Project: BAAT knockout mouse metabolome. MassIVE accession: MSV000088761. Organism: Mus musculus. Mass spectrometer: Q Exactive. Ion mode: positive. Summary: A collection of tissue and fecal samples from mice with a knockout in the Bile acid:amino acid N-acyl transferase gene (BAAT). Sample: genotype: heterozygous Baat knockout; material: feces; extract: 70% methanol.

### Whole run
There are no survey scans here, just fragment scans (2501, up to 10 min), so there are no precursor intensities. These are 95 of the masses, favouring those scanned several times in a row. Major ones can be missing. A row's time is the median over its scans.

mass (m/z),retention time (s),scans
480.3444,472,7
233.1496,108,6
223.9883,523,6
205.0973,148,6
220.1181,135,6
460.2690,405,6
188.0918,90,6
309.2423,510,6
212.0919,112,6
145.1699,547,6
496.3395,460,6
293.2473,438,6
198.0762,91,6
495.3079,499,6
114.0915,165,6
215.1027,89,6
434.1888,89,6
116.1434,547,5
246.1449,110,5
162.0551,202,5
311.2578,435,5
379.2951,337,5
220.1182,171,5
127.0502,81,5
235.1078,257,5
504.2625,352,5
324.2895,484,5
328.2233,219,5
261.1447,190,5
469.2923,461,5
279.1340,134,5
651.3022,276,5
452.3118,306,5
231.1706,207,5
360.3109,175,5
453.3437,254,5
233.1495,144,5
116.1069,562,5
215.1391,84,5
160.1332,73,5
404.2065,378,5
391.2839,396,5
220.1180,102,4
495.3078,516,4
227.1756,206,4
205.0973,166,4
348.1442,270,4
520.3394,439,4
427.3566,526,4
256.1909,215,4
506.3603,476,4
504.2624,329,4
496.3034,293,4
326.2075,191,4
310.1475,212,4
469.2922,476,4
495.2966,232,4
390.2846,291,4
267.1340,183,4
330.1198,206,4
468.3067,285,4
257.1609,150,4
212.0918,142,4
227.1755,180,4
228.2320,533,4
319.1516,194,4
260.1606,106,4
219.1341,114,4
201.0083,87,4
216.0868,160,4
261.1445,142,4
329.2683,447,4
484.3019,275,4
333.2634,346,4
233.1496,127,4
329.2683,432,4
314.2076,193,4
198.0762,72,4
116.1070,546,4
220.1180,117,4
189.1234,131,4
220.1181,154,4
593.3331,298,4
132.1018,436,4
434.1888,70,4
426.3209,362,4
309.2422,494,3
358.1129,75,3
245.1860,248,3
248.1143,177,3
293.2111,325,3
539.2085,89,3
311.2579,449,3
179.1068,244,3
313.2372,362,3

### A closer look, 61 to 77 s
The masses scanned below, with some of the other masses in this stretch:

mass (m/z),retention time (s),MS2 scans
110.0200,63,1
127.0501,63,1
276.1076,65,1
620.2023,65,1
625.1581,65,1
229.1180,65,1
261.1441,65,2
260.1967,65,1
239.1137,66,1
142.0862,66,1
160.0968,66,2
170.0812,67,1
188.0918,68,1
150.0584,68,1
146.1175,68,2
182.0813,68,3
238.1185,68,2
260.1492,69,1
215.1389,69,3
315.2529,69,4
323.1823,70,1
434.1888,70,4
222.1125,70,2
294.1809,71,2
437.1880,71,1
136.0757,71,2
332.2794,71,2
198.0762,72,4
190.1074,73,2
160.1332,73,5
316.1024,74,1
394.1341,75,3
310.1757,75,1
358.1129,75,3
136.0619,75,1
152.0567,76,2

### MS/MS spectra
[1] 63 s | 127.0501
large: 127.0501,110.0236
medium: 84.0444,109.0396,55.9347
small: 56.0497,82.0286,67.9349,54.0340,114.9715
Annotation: Putatively Thymine (C5H6N2O2, [M+H]+): Cc1cnc(O)nc1O. Compound class: Diazines.
Assigned peaks:
127.0501: precursor
110.0236: C5H4NO2+ (loss of NH3)
109.0396: C5H5N2O+ (loss of H2O)
84.0444: C4H6NO+ (loss of HNCO)
82.0286: C4H4NO+ (loss of CH3NO)
56.0497: C3H6N+ (loss of C2HNO2)
54.0340: C3H4N+ (loss of C2H3NO2)

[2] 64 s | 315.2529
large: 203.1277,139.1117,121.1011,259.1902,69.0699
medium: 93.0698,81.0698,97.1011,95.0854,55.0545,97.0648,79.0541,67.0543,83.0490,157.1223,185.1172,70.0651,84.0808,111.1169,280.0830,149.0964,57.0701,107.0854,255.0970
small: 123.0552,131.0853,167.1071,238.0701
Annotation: [M+H]+ of Dibutyl sebacate (C18H34O4); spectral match. C(CCCCCCCC(=O)OCCCC)C(=O)OCCCC. Class: Lipids and lipid-like molecules > Fatty Acyls.
Assigned peaks:
259.1902: C14H27O4+ (piece *OC(=O)CCCCCCCCC(=O)OCCCC)
203.1277: C10H19O4+
185.1172: C10H17O3+
167.1071: C10H15O2+
157.1223: C9H17O2+ (piece *CCCCC(=O)OCCCC)
149.0964: C10H13O+
139.1117: C9H15O+
131.0853: C10H11+
121.1011: C9H13+
111.1169: C8H15+
107.0854: C8H11+
97.1011: C7H13+
97.0648: C6H9O+
95.0854: C7H11+
93.0698: C7H9+
83.0490: C5H7O+
81.0698: C6H9+
79.0541: C6H7+
69.0699: C5H9+
67.0543: C5H7+
57.0701: C4H9+ (piece *CCCC)
55.0545: C4H7+

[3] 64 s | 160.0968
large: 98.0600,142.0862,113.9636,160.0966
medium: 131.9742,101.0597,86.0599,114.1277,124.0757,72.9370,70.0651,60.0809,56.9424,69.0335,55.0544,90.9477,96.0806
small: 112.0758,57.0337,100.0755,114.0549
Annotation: Ion C7H14NO3+, likely [M+H]+ of C7H13NO3; structure open. (p = 0.95).
Structure candidates for C7H13NO3 [M+H]+, most likely first:
12% 1-(2,3-dihydroxypropyl)pyrrolidin-2-one, O=C1CCCN1CC(O)CO (in silico)
88% none of these
Assigned peaks:
160.0966: precursor
142.0862: C7H12NO2+ (loss of H2O)
124.0757: C7H10NO+ (loss of 2 H2O)
114.0549: C5H8NO2+ (loss of C2H6O)
112.0758: C6H10NO+ (loss of CH4O2)
101.0597: C5H9O2+ (loss of C2H5NO)
100.0755: C5H10NO+ (loss of C2H4O2)
98.0600: C5H8NO+ (loss of C2H6O2)
96.0806: C6H10N+ (loss of CH2O2 + H2O)
86.0599: C4H8NO+ (loss of C3H6O2)
70.0651: C4H8N+ (loss of C3H6O3)
69.0335: C4H5O+ (loss of C3H9NO2)
60.0809: C3H10N+
57.0337: C3H5O+
55.0544: C4H7+

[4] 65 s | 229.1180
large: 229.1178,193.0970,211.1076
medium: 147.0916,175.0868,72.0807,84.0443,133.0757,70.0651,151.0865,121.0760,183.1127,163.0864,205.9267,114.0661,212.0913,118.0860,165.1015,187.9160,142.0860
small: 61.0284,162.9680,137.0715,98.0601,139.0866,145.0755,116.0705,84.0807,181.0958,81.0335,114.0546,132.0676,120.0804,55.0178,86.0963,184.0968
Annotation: Ion C10H17N2O4+, likely [M+H]+ of C10H16N2O4; structure open. (p = 0.98). Class: Diazines.
Structure candidates for C10H16N2O4 [M+H]+, most likely first:
7% 1-(5,6-dimethylpyrazin-2-yl)butane-1,2,3,4-tetrol, Cc1ncc(C(O)C(O)C(O)CO)nc1C
3% OCC(O)Cc1cnc(CC(O)CO)cn1 (in silico)
90% none of these
Assigned peaks:
229.1178: precursor
212.0913: C10H14NO4+ (loss of NH3)
211.1076: C10H15N2O3+ (loss of H2O)
193.0970: C10H13N2O2+ (loss of 2 H2O)
184.0968: C9H14NO3+ (loss of CH3NO)
183.1127: C9H15N2O2+ (loss of CH2O2)
175.0868: C10H11N2O+ (loss of 3 H2O)
165.1015: C9H13N2O+ (loss of CH2O2 + H2O)
163.0864: C9H11N2O+
151.0865: C8H11N2O+ (loss of C2H6O3)
147.0916: C9H11N2+
145.0755: C9H9N2+
142.0860: C7H12NO2+ (loss of C3H5NO2)
139.0866: C7H11N2O+ (loss of C3H6O3)
137.0715: C7H9N2O+ (loss of C3H8O3)
133.0757: C8H9N2+
132.0676: C8H8N2+•
121.0760: C7H9N2+
120.0804: C8H10N+
118.0860: C5H12NO2+
116.0705: C5H10NO2+
114.0546: C5H8NO2+
98.0601: C5H8NO+
86.0963: C5H12N+
84.0807: C5H10N+
84.0443: C4H6NO+
81.0335: C5H5O+
72.0807: C4H10N+
70.0651: C4H8N+
61.0284: C2H5O2+
55.0178: C3H3O+

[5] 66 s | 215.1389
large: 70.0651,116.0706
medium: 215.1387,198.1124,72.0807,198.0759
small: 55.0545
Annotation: Ion C10H19N2O3+, likely [M+H]+ of C10H18N2O3; structure open. (p = 1.00). Class: Carboxylic acids and derivatives.
Structure candidates for C10H18N2O3 [M+H]+, most likely first:
19% 1-(5-aminopentanoyl)pyrrolidine-2-carboxylic acid, NCCCCC(=O)N1CCCC1C(=O)O (in silico)
81% none of these
Assigned peaks:
215.1387: precursor
198.1124: C10H16NO3+ (loss of NH3)
116.0706: C5H10NO2+ (loss of C5H9NO)
72.0807: C4H10N+
70.0651: C4H8N+
55.0545: C4H7+

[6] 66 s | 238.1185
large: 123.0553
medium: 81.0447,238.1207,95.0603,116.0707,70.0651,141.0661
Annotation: Ion C11H16N3O3+, likely [M+H]+ of C11H15N3O3; structure open. (p = 0.99). Class: Carboxylic acids and derivatives.
Structure candidates for C11H15N3O3 [M+H]+, most likely first:
21% O=C(O)C1CCCN1C(=O)CCc1c[nH]cn1 (in silico)
79% none of these
Assigned peaks:
238.1207: precursor
141.0661: C6H9N2O2+ (loss of C5H7NO)
123.0553: C6H7N2O+
116.0707: C5H10NO2+
95.0603: C5H7N2+
81.0447: C4H5N2+
70.0651: C4H8N+

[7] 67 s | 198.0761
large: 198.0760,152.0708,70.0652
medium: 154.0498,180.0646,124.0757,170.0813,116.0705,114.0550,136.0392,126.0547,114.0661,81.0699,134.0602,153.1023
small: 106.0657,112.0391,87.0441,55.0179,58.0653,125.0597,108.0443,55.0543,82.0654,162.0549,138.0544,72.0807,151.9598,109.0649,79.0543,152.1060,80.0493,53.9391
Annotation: Ion formula C9H12NO4+; adduct and structure open. (p = 0.99).
Assigned peaks:
198.0760: precursor
180.0646: C9H10NO3+ (loss of H2O)
170.0813: C8H12NO3+ (loss of CO)
162.0549: C9H8NO2+ (loss of 2 H2O)
154.0498: C7H8NO3+ (loss of C2H4O)
152.0708: C8H10NO2+ (loss of CH2O2)
138.0544: C7H8NO2+ (loss of C2H4O2)
136.0392: C7H6NO2+ (loss of C2H6O2)
134.0602: C8H8NO+ (loss of CH2O2 + H2O)
126.0547: C6H8NO2+ (loss of C3H4O2)
125.0597: C7H9O2+ (loss of C2H3NO2)
124.0757: C7H10NO+ (loss of C2H2O3)
116.0705: C5H10NO2+ (loss of C4H2O2)
114.0550: C5H8NO2+ (loss of C4H4O2)
112.0391: C5H6NO2+ (loss of C4H6O2)
109.0649: C7H9O+ (loss of C2H3NO3)
108.0443: C6H6NO+ (loss of C3H6O3)
106.0657: C7H8N+ (loss of C2H4O4)
87.0441: C4H7O2+
82.0654: C5H8N+
81.0699: C6H9+
80.0493: C5H6N+
79.0543: C6H7+
70.0652: C4H8N+
58.0653: C3H8N+
55.0543: C4H7+
55.0179: C3H3O+

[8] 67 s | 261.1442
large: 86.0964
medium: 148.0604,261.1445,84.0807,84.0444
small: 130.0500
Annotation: Putatively Leu-Glu (C11H20N2O5, [M+H]+): C(C)(C)CC(N)C(=O)NC(CCC(=O)O)C(=O)O Alternative with the same formula: Isoleucylglutamate (CCC(C)C(N)C(=O)NC(CCC(=O)O)C(=O)O).
Assigned peaks:
261.1445: precursor
148.0604: C5H10NO4+
130.0500: C5H8NO3+
86.0964: C5H12N+
84.0807: C5H10N+
84.0444: C4H6NO+

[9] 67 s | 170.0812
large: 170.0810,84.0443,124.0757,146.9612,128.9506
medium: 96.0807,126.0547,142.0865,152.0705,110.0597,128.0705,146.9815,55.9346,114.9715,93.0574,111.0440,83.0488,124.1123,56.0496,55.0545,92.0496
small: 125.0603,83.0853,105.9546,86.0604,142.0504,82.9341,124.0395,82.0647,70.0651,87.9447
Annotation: Ion formula C8H12NO3+; adduct and structure open. Possibly formed in the source. (p = 1.00).
Assigned peaks:
170.0810: precursor
152.0705: C8H10NO2+ (loss of H2O)
142.0865: C7H12NO2+ (loss of CO)
142.0504: C6H8NO3+ (loss of C2H4)
128.0705: C6H10NO2+ (loss of C2H2O)
126.0547: C6H8NO2+ (loss of C2H4O)
125.0603: C7H9O2+ (loss of CH3NO)
124.0757: C7H10NO+ (loss of CH2O2)
124.0395: C6H6NO2+ (loss of C2H6O)
111.0440: C6H7O2+ (loss of C2H5NO)
110.0597: C6H8NO+ (loss of C2H4O2)
96.0807: C6H10N+ (loss of C2H2O3)
93.0574: C6H7N+•
92.0496: C6H6N+ (loss of C2H6O3)
86.0604: C4H8NO+ (loss of C4H4O2)
84.0443: C4H6NO+ (loss of C4H6O2)
83.0853: C6H11+ (loss of C2HNO3)
83.0488: C5H7O+ (loss of C3H5NO2)
82.0647: C5H8N+ (loss of C3H4O3)
70.0651: C4H8N+
56.0496: C3H6N+
55.0545: C4H7+

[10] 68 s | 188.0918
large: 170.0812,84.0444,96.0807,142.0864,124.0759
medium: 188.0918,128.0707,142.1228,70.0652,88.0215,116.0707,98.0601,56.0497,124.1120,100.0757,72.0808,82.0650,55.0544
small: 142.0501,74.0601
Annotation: Ion C8H14NO4+, likely [M+H]+ of C8H13NO4; structure open. (p = 0.82).
Assigned peaks:
188.0918: precursor
170.0812: C8H12NO3+ (loss of H2O)
142.0864: C7H12NO2+ (loss of CH2O2)
142.0501: C6H8NO3+ (loss of C2H6O)
128.0707: C6H10NO2+ (loss of C2H4O2)
124.0759: C7H10NO+ (loss of CH2O2 + H2O)
116.0707: C5H10NO2+ (loss of C3H4O2)
100.0757: C5H10NO+ (loss of C3H4O3)
98.0601: C5H8NO+ (loss of C3H6O3)
96.0807: C6H10N+ (loss of C2H4O4)
84.0444: C4H6NO+
82.0650: C5H8N+
74.0601: C3H8NO+
72.0808: C4H10N+
70.0652: C4H8N+
56.0497: C3H6N+
55.0544: C4H7+

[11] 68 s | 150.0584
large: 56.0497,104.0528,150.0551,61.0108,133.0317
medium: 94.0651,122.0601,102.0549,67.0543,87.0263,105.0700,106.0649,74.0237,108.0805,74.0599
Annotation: Putatively Methionine (C5H11NO2S, [M+H]+): C(N)(CCSC)C(=O)O. Class: Organic acids and derivatives > Carboxylic acids and derivatives.
Assigned peaks:
133.0317: C5H9O2S+ (loss of NH3)
104.0528: C4H10NS+ (loss of CH2O2)
102.0549: C4H8NO2+ (loss of CH4S)
87.0263: C4H7S+ (loss of CH5NO2)
74.0599: C3H8NO+ (loss of C2H4OS)
74.0237: C2H4NO2+ (loss of C3H8S)
61.0108: C2H5S+ (loss of C3H7NO2)
56.0497: C3H6N+ (loss of C2H6O2S)

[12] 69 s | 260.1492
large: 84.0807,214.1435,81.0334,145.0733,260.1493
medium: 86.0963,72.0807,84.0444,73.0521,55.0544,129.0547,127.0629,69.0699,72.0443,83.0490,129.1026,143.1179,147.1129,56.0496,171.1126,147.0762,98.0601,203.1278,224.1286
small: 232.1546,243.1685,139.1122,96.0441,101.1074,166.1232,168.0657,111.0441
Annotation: Ion formula C12H22NO5+; adduct and structure open. (p = 0.98). Class: Carboxylic acids and derivatives.
Assigned peaks:
260.1493: precursor
232.1546: C11H22NO4+ (loss of CO)
224.1286: C12H18NO3+ (loss of 2 H2O)
214.1435: C11H20NO3+ (loss of CH2O2)
203.1278: C10H19O4+ (loss of C2H3NO)
166.1232: C10H16NO+ (loss of C2H6O4)
139.1122: C9H15O+
129.0547: C6H9O3+
111.0441: C6H7O2+
98.0601: C5H8NO+
96.0441: C5H6NO+
86.0963: C5H12N+
84.0807: C5H10N+
84.0444: C4H6NO+
83.0490: C5H7O+
81.0334: C5H5O+
72.0807: C4H10N+
72.0443: C3H6NO+
69.0699: C5H9+
56.0496: C3H6N+
55.0544: C4H7+

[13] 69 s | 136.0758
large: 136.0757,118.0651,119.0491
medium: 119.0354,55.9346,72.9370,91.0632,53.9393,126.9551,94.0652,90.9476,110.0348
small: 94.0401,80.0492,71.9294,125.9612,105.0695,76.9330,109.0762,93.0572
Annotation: Ion formula C8H10NO+; adduct and structure open. Possibly formed in the source. (p = 1.00).
Assigned peaks:
136.0757: precursor
119.0491: C8H7O+ (loss of NH3)
118.0651: C8H8N+ (loss of H2O)
94.0652: C6H8N+ (loss of C2H2O)
80.0492: C5H6N+ (loss of C3H4O)

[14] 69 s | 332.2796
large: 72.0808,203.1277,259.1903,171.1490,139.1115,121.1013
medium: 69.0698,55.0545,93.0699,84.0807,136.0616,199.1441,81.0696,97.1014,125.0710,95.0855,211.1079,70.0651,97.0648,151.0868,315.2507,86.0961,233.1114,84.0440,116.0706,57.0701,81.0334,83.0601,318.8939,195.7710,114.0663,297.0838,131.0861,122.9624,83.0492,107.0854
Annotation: Ion formula C18H38NO4+; adduct and structure open. (p = 1.00). Class: Fatty Acyls.
Assigned peaks:
259.1903: C14H27O4+ (loss of C4H11N)
203.1277: C10H19O4+
139.1115: C9H15O+
131.0861: C10H11+
121.1013: C9H13+
107.0854: C8H11+
97.1014: C7H13+
97.0648: C6H9O+
95.0855: C7H11+
93.0699: C7H9+
83.0492: C5H7O+
81.0696: C6H9+
81.0334: C5H5O+
69.0698: C5H9+
57.0701: C4H9+
55.0545: C4H7+

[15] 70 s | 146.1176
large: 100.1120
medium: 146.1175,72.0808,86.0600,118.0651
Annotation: Ion formula C7H16NO2+; adduct and structure open. (p = 1.00).
Assigned peaks:
146.1175: precursor
100.1120: C6H14N+ (loss of CH2O2)
86.0600: C4H8NO+ (loss of C3H8O)
72.0808: C4H10N+ (loss of C3H6O2)

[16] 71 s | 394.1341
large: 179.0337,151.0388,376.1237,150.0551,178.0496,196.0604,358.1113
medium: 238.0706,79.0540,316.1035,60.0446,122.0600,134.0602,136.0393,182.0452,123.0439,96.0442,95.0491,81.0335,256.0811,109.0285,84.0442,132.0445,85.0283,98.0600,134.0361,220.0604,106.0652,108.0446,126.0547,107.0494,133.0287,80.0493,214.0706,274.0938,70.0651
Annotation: Ion formula C15H24NO11+; adduct and structure open. (p = 1.00).
Assigned peaks:
376.1237: C15H22NO10+ (loss of H2O)
316.1035: C13H18NO8+ (loss of C2H6O3)
256.0811: C11H14NO6+
214.0706: C9H12NO5+
196.0604: C9H10NO4+
182.0452: C8H8NO4+
179.0337: C9H7O4+
178.0496: C9H8NO3+
151.0388: C8H7O3+
150.0551: C8H8NO2+
136.0393: C7H6NO2+
134.0602: C8H8NO+
134.0361: C8H6O2+•
133.0287: C8H5O2+
132.0445: C8H6NO+
126.0547: C6H8NO2+
123.0439: C7H7O2+
122.0600: C7H8NO+
109.0285: C6H5O2+
108.0446: C6H6NO+
107.0494: C7H7O+
106.0652: C7H8N+
98.0600: C5H8NO+
96.0442: C5H6NO+
95.0491: C6H7O+
85.0283: C4H5O2+
84.0442: C4H6NO+
81.0335: C5H5O+
80.0493: C5H6N+
79.0540: C6H7+
70.0651: C4H8N+
60.0446: C2H6NO+

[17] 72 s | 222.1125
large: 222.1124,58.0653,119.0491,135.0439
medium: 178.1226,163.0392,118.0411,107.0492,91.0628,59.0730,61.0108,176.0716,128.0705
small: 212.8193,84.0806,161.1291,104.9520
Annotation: Ion formula C12H16NO3+; adduct and structure open. (p = 1.00).
Assigned peaks:
222.1124: precursor
178.1226: C11H16NO+ (loss of CO2)
163.0392: C9H7O3+ (loss of C3H9N)
135.0439: C8H7O2+ (loss of C4H9NO)
128.0705: C6H10NO2+ (loss of C6H6O)
119.0491: C8H7O+
118.0411: C8H6O+•
107.0492: C7H7O+
84.0806: C5H10N+
58.0653: C3H8N+

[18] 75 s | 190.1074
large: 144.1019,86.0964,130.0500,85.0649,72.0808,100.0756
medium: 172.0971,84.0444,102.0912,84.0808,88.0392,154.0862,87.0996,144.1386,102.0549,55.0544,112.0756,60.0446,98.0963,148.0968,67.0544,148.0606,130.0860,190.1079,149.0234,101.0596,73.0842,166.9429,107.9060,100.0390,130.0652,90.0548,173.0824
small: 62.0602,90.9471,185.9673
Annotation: Ion formula C8H16NO4+; adduct and structure open. (p = 1.00). Class: Carboxylic acids and derivatives.
Assigned peaks:
190.1079: precursor
172.0971: C8H14NO3+ (loss of H2O)
154.0862: C8H12NO2+ (loss of 2 H2O)
148.0968: C6H14NO3+ (loss of C2H2O)
148.0606: C5H10NO4+ (loss of C3H6)
144.1019: C7H14NO2+ (loss of CH2O2)
130.0860: C6H12NO2+ (loss of C2H4O2)
130.0500: C5H8NO3+ (loss of C3H8O)
112.0756: C6H10NO+ (loss of C2H6O3)
102.0912: C5H12NO+ (loss of C3H4O3)
102.0549: C4H8NO2+ (loss of C4H8O2)
101.0596: C5H9O2+ (loss of C3H7NO2)
100.0756: C5H10NO+ (loss of C3H6O3)
100.0390: C4H6NO2+ (loss of C4H10O2)
98.0963: C6H12N+ (loss of C2H4O4)
90.0548: C3H8NO2+
88.0392: C3H6NO2+
86.0964: C5H12N+
85.0649: C5H9O+
84.0808: C5H10N+
84.0444: C4H6NO+
72.0808: C4H10N+
67.0544: C5H7+
62.0602: C2H8NO+
60.0446: C2H6NO+
55.0544: C4H7+

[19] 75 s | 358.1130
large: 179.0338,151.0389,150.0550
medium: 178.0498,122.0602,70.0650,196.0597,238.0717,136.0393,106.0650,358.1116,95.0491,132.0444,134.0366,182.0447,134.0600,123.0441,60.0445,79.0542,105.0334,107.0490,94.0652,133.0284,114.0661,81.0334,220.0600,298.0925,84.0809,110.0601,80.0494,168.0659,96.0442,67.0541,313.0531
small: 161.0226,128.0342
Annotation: Ion formula C15H20NO9+; adduct and structure open. (p = 1.00).
Assigned peaks:
358.1116: precursor
298.0925: C13H16NO7+ (loss of C2H4O2)
238.0717: C11H12NO5+
220.0600: C11H10NO4+
196.0597: C9H10NO4+
182.0447: C8H8NO4+
179.0338: C9H7O4+
178.0498: C9H8NO3+
168.0659: C8H10NO3+
161.0226: C9H5O3+
151.0389: C8H7O3+
150.0550: C8H8NO2+
136.0393: C7H6NO2+
134.0600: C8H8NO+
134.0366: C8H6O2+•
133.0284: C8H5O2+
132.0444: C8H6NO+
128.0342: C5H6NO3+
123.0441: C7H7O2+
122.0602: C7H8NO+
110.0601: C6H8NO+
107.0490: C7H7O+
106.0650: C7H8N+
105.0334: C7H5O+
96.0442: C5H6NO+
95.0491: C6H7O+
94.0652: C6H8N+
84.0809: C5H10N+
81.0334: C5H5O+
80.0494: C5H6N+
79.0542: C6H7+
70.0650: C4H8N+
67.0541: C5H7+
60.0445: C2H6NO+

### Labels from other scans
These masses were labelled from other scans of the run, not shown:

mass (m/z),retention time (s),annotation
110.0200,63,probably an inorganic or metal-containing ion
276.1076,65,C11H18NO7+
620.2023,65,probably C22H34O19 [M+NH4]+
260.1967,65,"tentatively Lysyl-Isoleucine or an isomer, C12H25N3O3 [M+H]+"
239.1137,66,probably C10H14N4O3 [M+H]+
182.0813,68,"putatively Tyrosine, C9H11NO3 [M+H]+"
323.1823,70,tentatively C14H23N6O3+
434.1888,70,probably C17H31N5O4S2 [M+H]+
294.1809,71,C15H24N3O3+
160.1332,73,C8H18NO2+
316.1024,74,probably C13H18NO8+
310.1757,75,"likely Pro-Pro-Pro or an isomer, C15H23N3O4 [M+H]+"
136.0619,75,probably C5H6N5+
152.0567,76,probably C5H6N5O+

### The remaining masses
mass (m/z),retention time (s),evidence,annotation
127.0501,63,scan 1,"putatively Thymine, C5H6N2O2 [M+H]+"
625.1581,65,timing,probably [M+Na]+ of the molecule that gives 620.2023 (C22H34O19)
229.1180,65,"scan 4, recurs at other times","probably C10H16N2O4 [M+H]+ (perhaps background, or a peak's tail)"
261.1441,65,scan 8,"putatively Leu-Glu or an isomer, C11H20N2O5 [M+H]+"
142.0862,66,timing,probably [M+H-H2O]+ of the molecule that gives 160.0968 (C7H13NO3)
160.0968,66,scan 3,probably C7H13NO3 [M+H]+
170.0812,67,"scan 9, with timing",probably [M+H-H2O]+ of the molecule that gives 188.0918 (C8H13NO4)
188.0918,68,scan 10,probably C8H13NO4 [M+H]+
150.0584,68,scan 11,"putatively Methionine, C5H11NO2S [M+H]+"
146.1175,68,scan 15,C7H16NO2+
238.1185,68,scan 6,probably C11H15N3O3 [M+H]+
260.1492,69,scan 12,C12H22NO5+
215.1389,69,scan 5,probably C10H18N2O3 [M+H]+
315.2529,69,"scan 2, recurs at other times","putatively Dibutyl sebacate, C18H34O4 [M+H]+, usually a lab contaminant (perhaps background, or a peak's tail)"
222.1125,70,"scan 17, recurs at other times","C12H16NO3+ (perhaps background, or a peak's tail)"
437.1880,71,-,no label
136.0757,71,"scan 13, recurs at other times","C8H10NO+ (perhaps background, or a peak's tail)"
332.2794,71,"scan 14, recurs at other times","C18H38NO4+ (perhaps background, or a peak's tail)"
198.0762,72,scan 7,C9H12NO4+
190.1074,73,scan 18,C8H16NO4+
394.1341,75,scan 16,C15H24NO11+
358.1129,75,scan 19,C15H20NO9+

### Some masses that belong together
- At 65 s, 2 masses probably come from one molecule, C22H34O19: 620.2023 [M+NH4]+ and 625.1581 [M+Na]+.
- At 66 s, 2 masses probably come from one molecule, C7H13NO3: 160.0968 [M+H]+ and 142.0862 [M+H-H2O]+.
- At 68 s, 2 masses probably come from one molecule, C8H13NO4: 188.0918 [M+H]+ and 170.0812 [M+H-H2O]+.